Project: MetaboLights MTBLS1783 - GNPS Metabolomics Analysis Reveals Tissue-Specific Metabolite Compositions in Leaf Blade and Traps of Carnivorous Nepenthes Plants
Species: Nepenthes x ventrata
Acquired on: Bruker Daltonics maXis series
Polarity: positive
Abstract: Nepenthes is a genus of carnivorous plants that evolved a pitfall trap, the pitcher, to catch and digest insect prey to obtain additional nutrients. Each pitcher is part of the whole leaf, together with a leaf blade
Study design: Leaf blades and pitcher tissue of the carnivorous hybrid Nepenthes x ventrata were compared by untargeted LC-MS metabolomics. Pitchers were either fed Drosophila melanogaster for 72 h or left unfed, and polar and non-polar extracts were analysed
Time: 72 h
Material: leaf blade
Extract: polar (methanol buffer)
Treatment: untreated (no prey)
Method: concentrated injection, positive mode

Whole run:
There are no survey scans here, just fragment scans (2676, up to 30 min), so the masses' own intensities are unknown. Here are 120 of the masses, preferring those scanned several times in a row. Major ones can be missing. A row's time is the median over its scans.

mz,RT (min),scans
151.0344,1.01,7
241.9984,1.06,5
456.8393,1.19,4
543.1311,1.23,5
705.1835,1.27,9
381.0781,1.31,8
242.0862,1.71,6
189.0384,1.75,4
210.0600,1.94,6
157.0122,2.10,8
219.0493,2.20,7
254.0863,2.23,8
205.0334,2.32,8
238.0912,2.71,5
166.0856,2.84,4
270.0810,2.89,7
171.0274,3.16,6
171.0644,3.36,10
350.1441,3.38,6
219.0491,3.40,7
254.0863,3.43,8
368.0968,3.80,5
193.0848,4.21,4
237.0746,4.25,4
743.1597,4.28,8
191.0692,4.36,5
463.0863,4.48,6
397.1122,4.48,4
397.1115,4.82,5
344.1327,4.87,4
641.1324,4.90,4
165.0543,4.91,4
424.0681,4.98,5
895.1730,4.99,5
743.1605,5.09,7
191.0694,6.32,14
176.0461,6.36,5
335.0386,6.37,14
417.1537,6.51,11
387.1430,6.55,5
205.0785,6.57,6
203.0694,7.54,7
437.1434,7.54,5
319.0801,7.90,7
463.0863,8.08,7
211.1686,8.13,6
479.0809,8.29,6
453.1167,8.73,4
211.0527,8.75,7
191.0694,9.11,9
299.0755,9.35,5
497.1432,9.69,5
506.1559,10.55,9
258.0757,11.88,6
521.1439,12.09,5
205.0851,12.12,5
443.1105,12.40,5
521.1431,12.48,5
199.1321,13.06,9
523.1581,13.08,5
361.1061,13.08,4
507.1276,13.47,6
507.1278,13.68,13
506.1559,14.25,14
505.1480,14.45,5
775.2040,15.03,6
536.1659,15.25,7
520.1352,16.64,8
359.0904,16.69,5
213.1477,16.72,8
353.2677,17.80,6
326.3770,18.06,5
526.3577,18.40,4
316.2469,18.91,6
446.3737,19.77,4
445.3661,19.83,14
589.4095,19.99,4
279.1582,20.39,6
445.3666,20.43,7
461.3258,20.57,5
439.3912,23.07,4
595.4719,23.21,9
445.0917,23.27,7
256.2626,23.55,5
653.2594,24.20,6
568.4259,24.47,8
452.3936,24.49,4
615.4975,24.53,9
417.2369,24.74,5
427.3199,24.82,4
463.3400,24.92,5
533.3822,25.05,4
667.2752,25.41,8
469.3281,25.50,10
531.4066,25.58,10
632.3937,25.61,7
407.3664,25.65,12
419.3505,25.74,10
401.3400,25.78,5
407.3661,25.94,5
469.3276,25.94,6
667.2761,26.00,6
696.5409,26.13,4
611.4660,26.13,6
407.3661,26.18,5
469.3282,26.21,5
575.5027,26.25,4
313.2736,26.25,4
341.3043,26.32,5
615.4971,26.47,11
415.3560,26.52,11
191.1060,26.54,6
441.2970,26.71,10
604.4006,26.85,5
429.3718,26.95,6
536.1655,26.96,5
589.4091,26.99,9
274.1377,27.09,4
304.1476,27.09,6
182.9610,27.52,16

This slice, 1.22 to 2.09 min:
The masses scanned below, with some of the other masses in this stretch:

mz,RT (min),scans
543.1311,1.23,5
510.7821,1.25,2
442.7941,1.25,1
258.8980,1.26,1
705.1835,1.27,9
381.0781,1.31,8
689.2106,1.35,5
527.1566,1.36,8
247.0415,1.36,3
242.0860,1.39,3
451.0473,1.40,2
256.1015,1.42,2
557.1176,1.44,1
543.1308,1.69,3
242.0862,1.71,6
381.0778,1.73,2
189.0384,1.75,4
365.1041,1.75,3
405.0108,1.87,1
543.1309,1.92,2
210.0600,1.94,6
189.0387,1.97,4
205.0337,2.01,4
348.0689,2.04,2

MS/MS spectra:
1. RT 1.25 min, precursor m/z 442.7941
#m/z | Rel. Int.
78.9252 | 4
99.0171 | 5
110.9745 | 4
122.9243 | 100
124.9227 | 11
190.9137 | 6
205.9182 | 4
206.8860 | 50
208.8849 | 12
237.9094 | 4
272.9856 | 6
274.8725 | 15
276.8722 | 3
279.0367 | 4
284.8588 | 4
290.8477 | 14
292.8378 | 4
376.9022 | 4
Likely inorganic or metal-containing ion. (p = 0.80)

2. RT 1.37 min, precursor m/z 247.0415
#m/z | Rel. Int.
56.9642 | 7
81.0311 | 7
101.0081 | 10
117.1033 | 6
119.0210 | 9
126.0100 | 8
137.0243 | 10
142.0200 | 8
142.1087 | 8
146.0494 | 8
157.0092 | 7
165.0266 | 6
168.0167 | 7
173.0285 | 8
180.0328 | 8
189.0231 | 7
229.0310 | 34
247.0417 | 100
Precursor loses H2O to 229.0310. Tentative composition C7H12NaO8+. This scan alone may not settle the call.

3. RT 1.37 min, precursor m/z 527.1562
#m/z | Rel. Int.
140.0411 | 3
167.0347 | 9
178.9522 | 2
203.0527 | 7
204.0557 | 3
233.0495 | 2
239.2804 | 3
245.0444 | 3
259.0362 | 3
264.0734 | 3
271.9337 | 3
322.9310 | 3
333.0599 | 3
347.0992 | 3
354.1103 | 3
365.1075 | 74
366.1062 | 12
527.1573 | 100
Fragment formulas: 365.1075 C14H21O11+, 203.0527 C6H12NaO6+, 167.0347 C8H7O4+. Ion C18H32NaO16+, likely [M+Na]+ of C18H32O16; structure open. (p = 0.89).
Possible structures for C18H32O16 [M+Na]+ (probability):
  Melezitose, OCC1OC(OC2C(O)C(CO)OC2(CO)OC2OC(CO)C(O)C(O)C2O)C(O)C(O)C1O: 10%
  other: 90%

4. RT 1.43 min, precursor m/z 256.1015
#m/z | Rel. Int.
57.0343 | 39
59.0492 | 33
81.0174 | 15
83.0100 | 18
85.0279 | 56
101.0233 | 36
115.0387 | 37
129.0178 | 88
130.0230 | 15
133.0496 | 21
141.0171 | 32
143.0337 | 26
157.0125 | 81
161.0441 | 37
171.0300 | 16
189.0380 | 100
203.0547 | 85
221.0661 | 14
Precursor loses H2O + NH3 to 221.0661. Fragments: 203.0547 C8H11O6+, 157.0125 C6H5O5+, 129.0178 C5H5O4+. Tentative composition C8H18NO8+. (p = 0.58)

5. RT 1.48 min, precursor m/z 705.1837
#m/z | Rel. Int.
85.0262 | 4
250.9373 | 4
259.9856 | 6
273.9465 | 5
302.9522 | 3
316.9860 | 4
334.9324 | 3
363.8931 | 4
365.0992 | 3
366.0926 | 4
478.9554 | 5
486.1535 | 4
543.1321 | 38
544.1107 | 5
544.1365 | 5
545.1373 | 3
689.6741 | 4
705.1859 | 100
Precursor loses C6H10O5 to 543.1321. Tentative composition C27H38NaO20+. This scan alone may not settle the call. (p = 0.80)

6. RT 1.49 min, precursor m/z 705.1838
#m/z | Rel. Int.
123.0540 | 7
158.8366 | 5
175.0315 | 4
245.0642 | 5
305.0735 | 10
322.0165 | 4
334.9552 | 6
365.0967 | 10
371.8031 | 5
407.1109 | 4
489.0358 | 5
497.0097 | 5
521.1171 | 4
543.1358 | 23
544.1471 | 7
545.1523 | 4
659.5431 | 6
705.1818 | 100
Tentative composition C27H38NaO20+. This scan alone may not settle the call.

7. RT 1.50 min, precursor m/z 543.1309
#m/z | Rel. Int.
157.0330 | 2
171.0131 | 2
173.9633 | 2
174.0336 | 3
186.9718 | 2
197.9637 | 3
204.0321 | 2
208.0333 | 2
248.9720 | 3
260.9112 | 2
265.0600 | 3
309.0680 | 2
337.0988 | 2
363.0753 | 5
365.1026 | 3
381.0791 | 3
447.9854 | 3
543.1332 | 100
Precursor loses C6H10O5 to 381.0791. Tentative composition C21H28NaO15+. This scan alone may not settle the call.

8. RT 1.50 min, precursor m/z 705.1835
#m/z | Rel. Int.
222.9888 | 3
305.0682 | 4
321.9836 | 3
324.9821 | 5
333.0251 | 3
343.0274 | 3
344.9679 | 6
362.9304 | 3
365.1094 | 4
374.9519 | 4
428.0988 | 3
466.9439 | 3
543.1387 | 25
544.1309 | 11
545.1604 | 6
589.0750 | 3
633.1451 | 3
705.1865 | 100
Tentative composition C27H38NaO20+. This scan alone may not settle the call. (p = 0.80)

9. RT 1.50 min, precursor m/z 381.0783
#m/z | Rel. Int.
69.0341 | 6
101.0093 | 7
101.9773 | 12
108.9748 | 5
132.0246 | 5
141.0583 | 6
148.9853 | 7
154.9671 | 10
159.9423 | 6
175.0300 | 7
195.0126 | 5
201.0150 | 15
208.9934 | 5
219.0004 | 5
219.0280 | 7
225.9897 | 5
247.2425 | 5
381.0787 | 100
Precursor loses C6H12O6 to 201.0150. Tentative composition C15H18NaO10+. This scan alone may not settle the call.

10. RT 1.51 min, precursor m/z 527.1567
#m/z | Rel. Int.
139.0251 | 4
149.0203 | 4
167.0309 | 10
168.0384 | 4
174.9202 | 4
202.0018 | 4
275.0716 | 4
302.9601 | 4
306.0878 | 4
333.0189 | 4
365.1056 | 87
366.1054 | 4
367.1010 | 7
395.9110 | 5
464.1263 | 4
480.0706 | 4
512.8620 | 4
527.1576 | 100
Precursor loses C6H10O5 to 365.1056. Peaks explained: 167.0309 C6H8NaO4+, 149.0203 C6H6NaO3+. Ion C18H32NaO16+, likely [M+Na]+ of C18H32O16; structure open. (p = 0.70)

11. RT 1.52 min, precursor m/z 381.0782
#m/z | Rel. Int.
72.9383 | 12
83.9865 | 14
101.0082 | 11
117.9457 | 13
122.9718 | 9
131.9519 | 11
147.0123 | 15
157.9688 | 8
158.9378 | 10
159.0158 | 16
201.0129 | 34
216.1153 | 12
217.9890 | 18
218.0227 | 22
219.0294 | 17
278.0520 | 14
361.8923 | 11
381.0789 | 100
Tentative composition C15H18NaO10+. This scan alone may not settle the call.

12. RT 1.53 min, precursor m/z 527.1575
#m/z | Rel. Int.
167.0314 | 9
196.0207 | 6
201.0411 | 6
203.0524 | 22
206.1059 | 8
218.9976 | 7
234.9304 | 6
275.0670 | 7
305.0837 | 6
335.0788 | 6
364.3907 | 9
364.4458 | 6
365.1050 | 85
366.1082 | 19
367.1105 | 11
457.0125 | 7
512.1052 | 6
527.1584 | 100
Precursor loses C6H10O5 to 365.1050, C12H20O10 to 203.0524. Fragments: 365.1050 C12H22NaO11+, 305.0837 C10H18NaO9+, 203.0524 C6H12NaO6+, 167.0314 C6H8NaO4+. Ion C18H32NaO16+, likely [M+Na]+ of C18H32O16; structure open. (p = 0.75).
Possible structures for C18H32O16 [M+Na]+ (probability):
  Melezitose, OCC1OC(OC2C(O)C(CO)OC2(CO)OC2OC(CO)C(O)C(O)C2O)C(O)C(O)C1O: 10%
  other: 90%

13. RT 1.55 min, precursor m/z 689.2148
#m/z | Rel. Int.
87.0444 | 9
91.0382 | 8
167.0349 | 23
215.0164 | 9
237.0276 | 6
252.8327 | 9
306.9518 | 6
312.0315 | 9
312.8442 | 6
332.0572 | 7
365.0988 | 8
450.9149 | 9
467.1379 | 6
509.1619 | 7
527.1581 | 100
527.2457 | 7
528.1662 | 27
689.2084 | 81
Low-mass fragments fit 91.0382 C3H7O3+, 87.0444 C4H7O2+. No formula scored well. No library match.

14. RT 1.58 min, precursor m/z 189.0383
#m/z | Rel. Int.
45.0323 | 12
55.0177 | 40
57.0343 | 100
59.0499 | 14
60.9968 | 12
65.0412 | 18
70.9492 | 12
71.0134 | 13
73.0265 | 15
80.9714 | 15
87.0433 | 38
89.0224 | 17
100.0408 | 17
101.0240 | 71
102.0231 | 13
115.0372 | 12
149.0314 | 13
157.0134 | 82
Precursor loses CH4O to 157.0134. Ion C7H9O6+, likely [M+H]+ of C7H8O6; structure open. This scan alone may not settle the call. (p = 0.85).
Possible structures for C7H8O6 [M+H]+ (probability):
  COC(=O)C(O)C1OC(=O)C=C1O: 7%
  COC(=O)C1OC(=O)C(O)=C1OC (in silico): 6%
  methyl 5-hydroxy-3,4-dioxooxane-2-carboxylate, COC(=O)C1OCC(O)C(=O)C1=O: 5%
  other: 82%

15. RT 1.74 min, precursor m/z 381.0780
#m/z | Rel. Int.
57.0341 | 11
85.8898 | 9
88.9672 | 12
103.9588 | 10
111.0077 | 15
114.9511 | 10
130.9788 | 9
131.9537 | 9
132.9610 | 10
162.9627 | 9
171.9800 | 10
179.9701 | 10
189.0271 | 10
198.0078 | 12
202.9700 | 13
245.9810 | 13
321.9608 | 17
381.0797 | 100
Likely inorganic or metal-containing ion. (p = 0.65)

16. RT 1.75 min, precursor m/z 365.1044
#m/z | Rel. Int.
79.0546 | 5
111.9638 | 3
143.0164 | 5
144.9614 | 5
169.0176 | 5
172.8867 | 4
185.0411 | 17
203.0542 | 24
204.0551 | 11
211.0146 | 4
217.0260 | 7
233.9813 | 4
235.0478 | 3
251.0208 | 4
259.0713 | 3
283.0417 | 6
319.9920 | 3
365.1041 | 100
Precursor loses C6H12O6 to 185.0411. Peaks explained: 203.0542 C8H11O6+, 185.0411 C6H10NaO5+. Ion C12H22NaO11+, likely [M+Na]+ of C12H22O11; structure open.

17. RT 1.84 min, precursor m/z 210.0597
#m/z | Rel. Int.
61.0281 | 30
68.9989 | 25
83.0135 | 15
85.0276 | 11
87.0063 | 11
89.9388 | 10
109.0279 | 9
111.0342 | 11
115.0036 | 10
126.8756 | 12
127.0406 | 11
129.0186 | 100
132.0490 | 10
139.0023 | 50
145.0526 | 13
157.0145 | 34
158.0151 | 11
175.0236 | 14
Precursor loses H2O + NH3 to 175.0236. [M+NH4]+ of C6H8O7; best candidate, uncertain: Citric acid, O=C(O)CC(O)(CC(=O)O)C(=O)O. This scan alone may not settle the call. (p = 0.53).
Possible structures for C6H8O7 [M+NH4]+ (probability):
  Citric acid, O=C(O)CC(O)(CC(=O)O)C(=O)O: 53%
  other: 47%

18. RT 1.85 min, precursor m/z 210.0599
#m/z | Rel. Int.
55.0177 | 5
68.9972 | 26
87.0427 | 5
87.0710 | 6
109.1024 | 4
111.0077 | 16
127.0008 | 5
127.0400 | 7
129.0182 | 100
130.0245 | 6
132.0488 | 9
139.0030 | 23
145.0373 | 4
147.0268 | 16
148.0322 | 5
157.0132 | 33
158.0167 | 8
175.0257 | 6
[M+NH4]+ of C6H8O7, probably Citric acid, O=C(O)CC(O)(CC(=O)O)C(=O)O. (p = 0.80). Likely class: Carboxylic acids and derivatives.
Possible structures for C6H8O7 [M+NH4]+ (probability):
  Citric acid, O=C(O)CC(O)(CC(=O)O)C(=O)O: 80%
  other: 20%

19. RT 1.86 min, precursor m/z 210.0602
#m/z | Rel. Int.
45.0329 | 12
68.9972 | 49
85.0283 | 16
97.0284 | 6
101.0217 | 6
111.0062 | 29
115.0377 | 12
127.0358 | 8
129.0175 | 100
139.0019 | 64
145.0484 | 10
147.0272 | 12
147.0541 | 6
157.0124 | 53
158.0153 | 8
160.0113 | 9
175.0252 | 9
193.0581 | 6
Fragment formulas: 157.0124 C6H5O5+, 129.0175 C5H5O4+, 85.0283 C4H5O2+, 68.9972 C3HO2+. [M+NH4]+ of C6H8O7, probably Citric acid, O=C(O)CC(O)(CC(=O)O)C(=O)O. (p = 0.80).
Possible structures for C6H8O7 [M+NH4]+ (probability):
  Citric acid, O=C(O)CC(O)(CC(=O)O)C(=O)O: 80%
  other: 20%

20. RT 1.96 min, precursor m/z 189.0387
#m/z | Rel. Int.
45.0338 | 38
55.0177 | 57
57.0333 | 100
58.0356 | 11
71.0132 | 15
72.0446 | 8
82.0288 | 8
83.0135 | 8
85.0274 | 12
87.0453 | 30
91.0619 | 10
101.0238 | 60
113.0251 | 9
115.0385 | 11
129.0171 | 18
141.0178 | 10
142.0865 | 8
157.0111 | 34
Precursor loses C2H4O2 to 129.0171, C2H2O3 to 115.0385. Ion C7H9O6+, likely [M+H]+ of C7H8O6; structure open. This scan alone may not settle the call. (p = 0.85).
Possible structures for C7H8O6 [M+H]+ (probability):
  COC(=O)C(O)C1OC(=O)C=C1O: 7%
  COC(=O)C1OC(=O)C(O)=C1OC (in silico): 6%
  methyl 5-hydroxy-3,4-dioxooxane-2-carboxylate, COC(=O)C1OCC(O)C(=O)C1=O: 5%
  other: 82%

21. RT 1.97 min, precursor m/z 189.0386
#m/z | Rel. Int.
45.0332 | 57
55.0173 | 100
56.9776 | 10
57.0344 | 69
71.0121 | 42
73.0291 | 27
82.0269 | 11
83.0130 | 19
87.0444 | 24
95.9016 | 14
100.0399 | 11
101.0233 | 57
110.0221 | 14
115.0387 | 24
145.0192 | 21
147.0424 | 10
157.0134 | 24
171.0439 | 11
Precursor loses CH4O to 157.0134, C2H2O3 to 115.0387. Assigned ions: 101.0233 C4H5O3+, 73.0291 C3H5O2+, 71.0121 C3H3O2+, 57.0344 C3H5O+, 55.0173 C3H3O+, 45.0332 C2H5O+. Ion C7H9O6+, likely [M+H]+ of C7H8O6; structure open. (p = 0.89).
Possible structures for C7H8O6 [M+H]+ (probability):
  5-(1-hydroxy-2-methoxyethyl)oxolane-2,3,4-trione, COCC(O)C1OC(=O)C(=O)C1=O: 5%
  COC1=C(O)C(=O)OC1C(=O)CO (in silico): 4%
  COC(=O)C1OC(=O)C(O)=C1OC (in silico): 4%
  other: 87%

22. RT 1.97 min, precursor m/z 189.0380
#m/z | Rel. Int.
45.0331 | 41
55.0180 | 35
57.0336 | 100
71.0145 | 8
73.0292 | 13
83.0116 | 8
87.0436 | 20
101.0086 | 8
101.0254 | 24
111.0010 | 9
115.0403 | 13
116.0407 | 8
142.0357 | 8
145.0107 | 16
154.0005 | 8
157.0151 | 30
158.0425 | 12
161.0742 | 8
Ion C7H9O6+, likely [M+H]+ of C7H8O6; structure open. This scan alone may not settle the call. (p = 0.84).
Possible structures for C7H8O6 [M+H]+ (probability):
  COC(=O)C(O)C1OC(=O)C=C1O: 7%
  COC(=O)C1OC(=O)C(O)=C1OC (in silico): 6%
  methyl 5-hydroxy-3,4-dioxooxane-2-carboxylate, COC(=O)C1OCC(O)C(=O)C1=O: 5%
  other: 82%

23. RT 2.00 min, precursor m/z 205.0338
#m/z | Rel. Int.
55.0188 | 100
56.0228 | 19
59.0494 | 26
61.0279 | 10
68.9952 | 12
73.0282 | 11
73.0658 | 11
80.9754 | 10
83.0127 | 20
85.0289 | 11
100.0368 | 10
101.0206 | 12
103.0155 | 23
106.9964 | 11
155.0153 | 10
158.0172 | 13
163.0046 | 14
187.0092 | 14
Peaks explained: 83.0127 C4H3O2+, 73.0282 C3H5O2+, 59.0494 C3H7O+. Tentative composition C7H9O7+.

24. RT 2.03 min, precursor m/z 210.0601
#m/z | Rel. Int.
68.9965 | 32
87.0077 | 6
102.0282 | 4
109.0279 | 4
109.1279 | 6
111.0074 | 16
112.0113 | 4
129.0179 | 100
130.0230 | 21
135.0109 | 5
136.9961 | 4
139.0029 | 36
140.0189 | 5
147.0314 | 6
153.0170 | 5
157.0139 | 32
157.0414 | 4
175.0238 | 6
Peaks explained: 157.0139 C6H5O5+, 129.0179 C5H5O4+, 111.0074 C5H3O3+, 68.9965 C3HO2+. [M+NH4]+ of C6H8O7, probably Citric acid, O=C(O)CC(O)(CC(=O)O)C(=O)O. (p = 0.81).
Possible structures for C6H8O7 [M+NH4]+ (probability):
  Citric acid, O=C(O)CC(O)(CC(=O)O)C(=O)O: 81%
  other: 19%

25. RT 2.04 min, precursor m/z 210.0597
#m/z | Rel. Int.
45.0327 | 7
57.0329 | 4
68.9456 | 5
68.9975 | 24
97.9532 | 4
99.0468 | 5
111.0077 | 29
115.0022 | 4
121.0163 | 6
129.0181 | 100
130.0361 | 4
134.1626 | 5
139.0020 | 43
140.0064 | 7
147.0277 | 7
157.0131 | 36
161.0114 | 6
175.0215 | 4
Fragment formulas: 157.0131 C6H5O5+, 147.0277 C5H7O5+, 129.0181 C5H5O4+, 111.0077 C5H3O3+, 68.9975 C3HO2+, 45.0327 C2H5O+. [M+NH4]+ of C6H8O7, probably Citric acid, O=C(O)CC(O)(CC(=O)O)C(=O)O. (p = 0.80). Likely class: Carboxylic acids and derivatives.
Possible structures for C6H8O7 [M+NH4]+ (probability):
  Citric acid, O=C(O)CC(O)(CC(=O)O)C(=O)O: 80%
  other: 20%

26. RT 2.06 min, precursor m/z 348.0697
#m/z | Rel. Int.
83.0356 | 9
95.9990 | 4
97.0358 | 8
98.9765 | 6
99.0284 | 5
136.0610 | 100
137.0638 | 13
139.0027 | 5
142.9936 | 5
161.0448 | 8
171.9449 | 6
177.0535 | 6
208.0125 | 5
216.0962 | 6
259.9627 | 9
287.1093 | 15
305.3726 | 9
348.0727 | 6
Ion C10H15N5O7P+, likely [M+H]+ of C10H14N5O7P; structure open. (p = 0.89).
Possible structures for C10H14N5O7P [M+H]+ (probability):
  2'-Deoxyguanosine 5'-monophosphate, Nc1nc(O)c2ncn(C3CC(O)C(COP(=O)(O)O)O3)c2n1: 25%
  3'-AMP, Nc1ncnc2c1ncn2C1OC(CO)C(OP(=O)(O)O)C1O: 4%
  2'-Adenylic acid, Nc1ncnc2c1ncn2C1OC(CO)C(O)C1OP(=O)(O)O: 4%
  other: 67%

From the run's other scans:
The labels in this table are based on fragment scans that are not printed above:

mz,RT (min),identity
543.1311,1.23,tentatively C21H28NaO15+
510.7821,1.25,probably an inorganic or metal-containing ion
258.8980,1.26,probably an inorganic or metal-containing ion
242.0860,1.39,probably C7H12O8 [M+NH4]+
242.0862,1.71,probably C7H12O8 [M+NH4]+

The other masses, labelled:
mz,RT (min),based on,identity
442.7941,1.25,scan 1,probably an inorganic or metal-containing ion
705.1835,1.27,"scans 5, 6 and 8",tentatively C27H38NaO20+
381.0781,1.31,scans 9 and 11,tentatively C15H18NaO10+
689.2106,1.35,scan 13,no label
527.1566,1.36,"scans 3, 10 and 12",probably C18H32O16 [M+Na]+
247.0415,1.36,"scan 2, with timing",probably [M+Na]+ of the molecule that gives 242.0860 (C7H12O8)
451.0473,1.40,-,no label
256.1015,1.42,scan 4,tentatively C8H18NO8+
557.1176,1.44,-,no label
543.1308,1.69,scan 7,tentatively C21H28NaO15+
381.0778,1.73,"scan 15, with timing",probably [M+K]+ of the molecule that gives 365.1041 (C12H22O11)
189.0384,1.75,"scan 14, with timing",probably [M+H-2H2O]+ of the molecule that gives 242.0862 (C7H12O8)
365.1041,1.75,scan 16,probably C12H22O11 [M+Na]+
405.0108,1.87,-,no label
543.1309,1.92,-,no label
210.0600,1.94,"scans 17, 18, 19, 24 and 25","likely Citric acid, C6H8O7 [M+NH4]+"
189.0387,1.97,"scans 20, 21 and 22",probably C7H8O6 [M+H]+
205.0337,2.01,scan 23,tentatively C7H9O7+
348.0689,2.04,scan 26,probably C10H14N5O7P [M+H]+

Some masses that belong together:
- At 1.39 min, 2 masses probably come from one molecule, C7H12O8: 242.0860 [M+NH4]+ and 247.0415 [M+Na]+.
- At 1.71 min, 2 masses probably come from one molecule, C7H12O8: 242.0862 [M+NH4]+ and 189.0384 [M+H-2H2O]+.
- At 1.75 min, 2 masses probably come from one molecule, C12H22O11: 365.1041 [M+Na]+ and 381.0778 [M+K]+.